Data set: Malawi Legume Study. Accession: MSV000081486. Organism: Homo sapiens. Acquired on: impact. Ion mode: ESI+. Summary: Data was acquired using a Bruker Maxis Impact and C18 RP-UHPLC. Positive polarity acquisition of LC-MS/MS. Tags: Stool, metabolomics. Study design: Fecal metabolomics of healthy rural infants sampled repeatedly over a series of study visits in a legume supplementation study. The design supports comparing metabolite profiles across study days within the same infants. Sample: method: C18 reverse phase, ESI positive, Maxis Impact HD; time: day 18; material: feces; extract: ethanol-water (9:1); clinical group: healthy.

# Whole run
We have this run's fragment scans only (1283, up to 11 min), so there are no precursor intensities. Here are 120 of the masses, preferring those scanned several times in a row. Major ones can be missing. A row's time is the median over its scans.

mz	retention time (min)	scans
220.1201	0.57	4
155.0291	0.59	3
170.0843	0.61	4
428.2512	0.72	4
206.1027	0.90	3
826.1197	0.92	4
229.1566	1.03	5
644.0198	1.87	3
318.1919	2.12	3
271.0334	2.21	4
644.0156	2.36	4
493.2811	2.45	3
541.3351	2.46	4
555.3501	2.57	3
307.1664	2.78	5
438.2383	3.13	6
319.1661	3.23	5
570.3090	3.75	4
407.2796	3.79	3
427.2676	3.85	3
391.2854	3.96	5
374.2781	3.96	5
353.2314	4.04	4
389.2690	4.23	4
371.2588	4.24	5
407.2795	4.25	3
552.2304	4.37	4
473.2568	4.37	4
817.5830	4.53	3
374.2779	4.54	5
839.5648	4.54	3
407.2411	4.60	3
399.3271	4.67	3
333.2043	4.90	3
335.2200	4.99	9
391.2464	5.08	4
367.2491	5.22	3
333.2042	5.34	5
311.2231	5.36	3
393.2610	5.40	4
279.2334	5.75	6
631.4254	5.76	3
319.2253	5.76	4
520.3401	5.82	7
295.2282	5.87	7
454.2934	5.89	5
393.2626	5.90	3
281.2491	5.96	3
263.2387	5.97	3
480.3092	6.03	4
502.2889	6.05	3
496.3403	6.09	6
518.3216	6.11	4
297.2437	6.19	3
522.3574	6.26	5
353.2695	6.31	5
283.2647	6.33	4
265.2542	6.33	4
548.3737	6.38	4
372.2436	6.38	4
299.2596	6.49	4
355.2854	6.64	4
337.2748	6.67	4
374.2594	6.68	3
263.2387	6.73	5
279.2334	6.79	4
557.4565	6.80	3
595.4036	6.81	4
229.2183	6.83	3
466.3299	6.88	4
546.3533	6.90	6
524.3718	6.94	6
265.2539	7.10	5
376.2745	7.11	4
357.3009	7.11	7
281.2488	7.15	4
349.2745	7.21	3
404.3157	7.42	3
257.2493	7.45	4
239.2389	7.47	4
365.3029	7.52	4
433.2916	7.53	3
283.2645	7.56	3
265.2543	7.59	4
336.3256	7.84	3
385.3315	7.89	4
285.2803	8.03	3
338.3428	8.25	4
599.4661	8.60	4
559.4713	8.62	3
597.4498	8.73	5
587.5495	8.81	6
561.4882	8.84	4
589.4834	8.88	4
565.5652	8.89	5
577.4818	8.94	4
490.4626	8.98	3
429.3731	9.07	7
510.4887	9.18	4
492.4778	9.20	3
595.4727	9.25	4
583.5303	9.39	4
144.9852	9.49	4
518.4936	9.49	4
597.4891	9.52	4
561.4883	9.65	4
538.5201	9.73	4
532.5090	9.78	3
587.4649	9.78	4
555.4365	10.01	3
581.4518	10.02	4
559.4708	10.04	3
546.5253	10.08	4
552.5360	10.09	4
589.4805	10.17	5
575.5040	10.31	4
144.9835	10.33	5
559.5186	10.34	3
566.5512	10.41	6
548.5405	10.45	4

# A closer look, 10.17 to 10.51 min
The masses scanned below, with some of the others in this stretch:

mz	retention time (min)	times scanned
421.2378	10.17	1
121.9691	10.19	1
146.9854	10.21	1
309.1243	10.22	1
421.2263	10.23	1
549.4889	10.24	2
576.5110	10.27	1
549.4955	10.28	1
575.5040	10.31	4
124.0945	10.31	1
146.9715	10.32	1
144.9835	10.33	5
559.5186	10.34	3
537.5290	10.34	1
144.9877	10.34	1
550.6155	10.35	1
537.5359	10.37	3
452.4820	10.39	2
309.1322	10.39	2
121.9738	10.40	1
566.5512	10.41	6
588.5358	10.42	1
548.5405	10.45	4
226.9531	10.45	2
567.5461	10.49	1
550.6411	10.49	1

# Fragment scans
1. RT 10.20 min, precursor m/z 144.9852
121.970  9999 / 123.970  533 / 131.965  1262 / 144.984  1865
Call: Best ion formula, uncertain: C5H2N2NaS+. Much of the strong signal is not assigned to this ion.

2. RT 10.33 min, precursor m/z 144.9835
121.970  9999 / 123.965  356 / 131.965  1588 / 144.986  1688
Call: Best ion formula, uncertain: C5H2N2NaS+. A better scan would help confirm this. Much of the strong signal is not assigned to this ion.

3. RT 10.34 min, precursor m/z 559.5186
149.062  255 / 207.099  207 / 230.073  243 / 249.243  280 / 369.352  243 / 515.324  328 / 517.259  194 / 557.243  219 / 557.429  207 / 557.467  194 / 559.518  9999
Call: Best ion formula, uncertain: C34H68N2NaO2+. Another ion of the same compound would help confirm this.

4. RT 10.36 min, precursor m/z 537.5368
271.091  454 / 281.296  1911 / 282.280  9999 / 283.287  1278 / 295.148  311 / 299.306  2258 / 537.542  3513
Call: Tentatively N-[2-(hexadecanoylamino)ethyl]hexadecanamide, CCCCCCCCCCCCCCCC(=O)NCCNC(=O)CCCCCCCCCCCCCCC or a related isomer (C34H68N2O2, [M+H]+). Confidence 0.66.
Fragment ions: 299.306 C18H39N2O+; 282.280 C18H36NO+; 281.296 C18H37N2+

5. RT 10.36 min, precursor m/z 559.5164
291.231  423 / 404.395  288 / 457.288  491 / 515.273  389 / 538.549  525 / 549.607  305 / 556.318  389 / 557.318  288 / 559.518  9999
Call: Appears at about the same time as scan 4, and the two masses fit one molecule, C34H68N2O2, as [M+H]+ there and [M+Na]+ here. So this ion is probably C34H68N2NaO2+.

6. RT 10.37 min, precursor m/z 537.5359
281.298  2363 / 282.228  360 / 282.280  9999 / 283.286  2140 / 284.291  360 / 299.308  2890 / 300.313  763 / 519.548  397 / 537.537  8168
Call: Tentatively N-[2-(hexadecanoylamino)ethyl]hexadecanamide, CCCCCCCCCCCCCCCC(=O)NCCNC(=O)CCCCCCCCCCCCCCC or a related isomer (C34H68N2O2, [M+H]+). Confidence 0.67. Class: Fatty Acyls.
Fragment ions: 537.537 C34H69N2O2+ precursor; 299.308 C18H39N2O+; 282.280 C18H36NO+; 281.298 C18H37N2+

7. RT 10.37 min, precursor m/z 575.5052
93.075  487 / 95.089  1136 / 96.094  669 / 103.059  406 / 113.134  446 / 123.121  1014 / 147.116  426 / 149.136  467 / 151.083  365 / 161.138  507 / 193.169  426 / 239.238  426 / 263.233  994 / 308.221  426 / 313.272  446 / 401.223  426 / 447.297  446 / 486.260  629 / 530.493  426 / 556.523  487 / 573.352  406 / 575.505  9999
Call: Best ion formula, uncertain: C37H67O4+. This spectrum alone may not be enough to confirm it.

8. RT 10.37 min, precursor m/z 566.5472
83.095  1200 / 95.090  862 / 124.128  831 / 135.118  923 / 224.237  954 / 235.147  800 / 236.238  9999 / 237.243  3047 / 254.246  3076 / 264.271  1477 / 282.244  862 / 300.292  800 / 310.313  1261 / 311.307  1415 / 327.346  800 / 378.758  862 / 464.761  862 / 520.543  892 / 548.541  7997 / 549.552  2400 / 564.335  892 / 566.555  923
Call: A weak lead: Cer 36:1;O2, C36H71NO3, [M+H]+. Confidence 0.58.
Fragment ions: 566.555 C36H72NO3+ precursor; 548.541 C36H70NO2+ (loss of H2O); 520.543 C35H70NO+ (loss of CH2O2); 310.313 C20H40NO+; 300.292 C18H38NO2+; 282.244 C17H32NO2+; 254.246 C16H32NO+; 236.238 C16H30N+; 224.237 C15H30N+; 135.118 C10H15+

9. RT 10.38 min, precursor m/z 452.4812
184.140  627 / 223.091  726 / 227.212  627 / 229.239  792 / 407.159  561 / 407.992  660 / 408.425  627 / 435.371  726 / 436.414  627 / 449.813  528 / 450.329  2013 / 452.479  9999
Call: Best ion formula, uncertain: C30H62NO+. A better scan would help confirm this.

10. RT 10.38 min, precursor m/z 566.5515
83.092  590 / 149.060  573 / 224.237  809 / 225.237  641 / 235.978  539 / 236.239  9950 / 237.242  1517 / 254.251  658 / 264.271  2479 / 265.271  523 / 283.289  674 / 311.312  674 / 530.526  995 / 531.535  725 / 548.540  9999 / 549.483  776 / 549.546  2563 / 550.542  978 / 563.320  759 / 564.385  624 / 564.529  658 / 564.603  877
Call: Likely formula C36H71NO3 ([M+H]+, ion C36H72NO3+). Confidence 0.90. Class: Sphingolipids.
Fragment ions: 548.540 C36H70NO2+ (loss of H2O); 530.526 C36H68NO+ (loss of 2 H2O); 264.271 C18H34N+; 236.239 C16H30N+; 224.237 C15H30N+

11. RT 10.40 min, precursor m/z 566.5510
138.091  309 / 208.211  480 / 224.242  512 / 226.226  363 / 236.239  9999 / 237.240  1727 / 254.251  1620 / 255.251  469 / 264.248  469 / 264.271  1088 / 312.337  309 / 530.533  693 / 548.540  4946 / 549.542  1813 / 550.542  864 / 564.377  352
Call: Likely formula C36H71NO3 ([M+H]+, ion C36H72NO3+). Confidence 0.93. Class: Sphingolipids.
Fragment ions: 548.540 C36H70NO2+ (loss of H2O); 530.533 C36H68NO+ (loss of 2 H2O); 236.239 C16H30N+

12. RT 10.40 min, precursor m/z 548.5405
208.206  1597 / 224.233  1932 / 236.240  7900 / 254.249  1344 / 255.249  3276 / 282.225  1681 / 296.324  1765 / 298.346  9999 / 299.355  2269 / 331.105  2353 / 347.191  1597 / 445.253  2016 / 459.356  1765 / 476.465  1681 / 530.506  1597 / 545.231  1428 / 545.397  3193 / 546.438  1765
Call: Appears at about the same time as scan 8, and the two masses fit one molecule, C36H71NO3, as [M+H]+ there and [M+H-H2O]+ here. Probably Cer 36:1;O2, C36H71NO3, as [M+H-H2O]+. Much of the strong signal is not assigned to this ion.

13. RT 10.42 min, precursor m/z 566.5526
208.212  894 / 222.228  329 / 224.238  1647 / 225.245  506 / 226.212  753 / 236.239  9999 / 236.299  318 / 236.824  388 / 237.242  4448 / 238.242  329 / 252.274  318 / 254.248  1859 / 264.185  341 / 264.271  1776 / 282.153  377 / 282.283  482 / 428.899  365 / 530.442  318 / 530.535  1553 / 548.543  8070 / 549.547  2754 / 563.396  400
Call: Elutes with scan 12, and together they fit one molecule, C36H71NO3, as [M+H-H2O]+ there and [M+H]+ here. So this ion is probably C36H72NO3+.
Fragment ions: 548.543 C36H70NO2+ (loss of H2O); 264.271 C18H34N+; 254.248 C16H32NO+; 236.239 C16H30N+; 224.238 C15H30N+

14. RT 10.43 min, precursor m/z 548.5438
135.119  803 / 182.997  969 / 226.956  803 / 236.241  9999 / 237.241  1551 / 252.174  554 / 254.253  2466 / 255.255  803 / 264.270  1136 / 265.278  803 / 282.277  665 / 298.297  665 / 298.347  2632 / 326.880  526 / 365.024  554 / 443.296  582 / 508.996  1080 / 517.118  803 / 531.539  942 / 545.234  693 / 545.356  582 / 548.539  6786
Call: Appears at about the same time as scan 8, and the two masses fit one molecule, C36H71NO3, as [M+H]+ there and [M+H-H2O]+ here. The ion is then C36H70NO2+.

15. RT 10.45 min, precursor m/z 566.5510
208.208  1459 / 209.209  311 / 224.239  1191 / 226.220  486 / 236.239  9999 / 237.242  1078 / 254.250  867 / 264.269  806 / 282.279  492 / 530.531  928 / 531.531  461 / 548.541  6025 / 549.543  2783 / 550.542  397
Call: Appears at about the same time as scan 12, and together they fit one molecule, C36H71NO3, as [M+H-H2O]+ there and [M+H]+ here. The ion is then C36H72NO3+.
Fragment ions: 548.541 C36H70NO2+ (loss of H2O); 530.531 C36H68NO+ (loss of 2 H2O); 282.279 C18H36NO+; 264.269 C18H34N+; 236.239 C16H30N+; 224.239 C15H30N+

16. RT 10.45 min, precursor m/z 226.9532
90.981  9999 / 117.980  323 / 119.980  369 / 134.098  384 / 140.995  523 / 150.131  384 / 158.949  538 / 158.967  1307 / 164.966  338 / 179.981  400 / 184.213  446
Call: Likely salt cluster ion. Confidence 0.97.

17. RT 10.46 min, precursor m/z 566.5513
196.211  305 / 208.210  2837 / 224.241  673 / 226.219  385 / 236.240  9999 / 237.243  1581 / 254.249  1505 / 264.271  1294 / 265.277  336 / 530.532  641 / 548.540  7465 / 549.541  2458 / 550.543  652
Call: Comes out with scan 12, and the two masses fit one molecule, C36H71NO3, as [M+H-H2O]+ there and [M+H]+ here. The ion is then C36H72NO3+.

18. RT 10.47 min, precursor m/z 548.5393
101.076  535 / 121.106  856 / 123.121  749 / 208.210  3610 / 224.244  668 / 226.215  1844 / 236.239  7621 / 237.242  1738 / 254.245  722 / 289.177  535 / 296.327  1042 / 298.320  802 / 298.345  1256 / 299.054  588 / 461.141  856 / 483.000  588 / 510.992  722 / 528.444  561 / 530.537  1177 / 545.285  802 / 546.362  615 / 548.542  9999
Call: Appears at about the same time as scan 8, and the two masses fit one molecule, C36H71NO3, as [M+H]+ there and [M+H-H2O]+ here. That would make the ion C36H70NO2+.

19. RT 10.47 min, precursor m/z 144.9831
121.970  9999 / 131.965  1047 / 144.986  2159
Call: Best ion formula, uncertain: C5H2N2NaS+. A better scan would help confirm this. Much of the strong signal is not assigned to this ion.

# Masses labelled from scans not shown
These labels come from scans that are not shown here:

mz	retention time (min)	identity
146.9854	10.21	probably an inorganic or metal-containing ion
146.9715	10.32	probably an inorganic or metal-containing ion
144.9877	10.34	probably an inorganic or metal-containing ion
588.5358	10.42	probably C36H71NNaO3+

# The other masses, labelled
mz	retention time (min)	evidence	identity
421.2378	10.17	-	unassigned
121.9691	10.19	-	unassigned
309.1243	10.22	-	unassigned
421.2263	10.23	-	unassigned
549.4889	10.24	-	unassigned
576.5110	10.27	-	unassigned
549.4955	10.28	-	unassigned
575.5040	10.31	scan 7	tentatively C37H67O4+
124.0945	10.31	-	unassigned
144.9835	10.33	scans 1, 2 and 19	tentatively C5H2N2NaS+ (the spectrum may be mixed)
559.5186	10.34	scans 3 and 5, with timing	probably [M+Na]+ of the molecule that gives 537.5359 (tentatively N-[2-(hexadecanoylamino)ethyl]hexadecanamide or an isomer), usually a lab contaminant
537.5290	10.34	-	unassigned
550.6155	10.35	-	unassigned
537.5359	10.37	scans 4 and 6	tentatively N-[2-(hexadecanoylamino)ethyl]hexadecanamide or an isomer, C34H68N2O2 [M+H]+, usually a lab contaminant
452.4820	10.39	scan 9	tentatively C30H62NO+
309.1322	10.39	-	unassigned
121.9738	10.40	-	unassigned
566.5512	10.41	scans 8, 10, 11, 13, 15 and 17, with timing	probably [M+H]+ of the molecule that gives 548.5405 (likely Cer 36:1;O2)
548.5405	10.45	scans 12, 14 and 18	likely Cer 36:1;O2, C36H71NO3 [M+H-H2O]+ (the spectrum may be mixed)
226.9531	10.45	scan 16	probably a salt cluster ion
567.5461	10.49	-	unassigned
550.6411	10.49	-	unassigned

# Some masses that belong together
- At 10.37 min, 2 masses probably come from one molecule, tentatively N-[2-(hexadecanoylamino)ethyl]hexadecanamide or an isomer (C34H68N2O2), usually a lab contaminant: 537.5359 [M+H]+ and 559.5186 [M+Na]+.
- At 10.45 min, 2 masses probably come from one molecule, likely Cer 36:1;O2 (C36H71NO3): 548.5405 [M+H-H2O]+ and 566.5512 [M+H]+.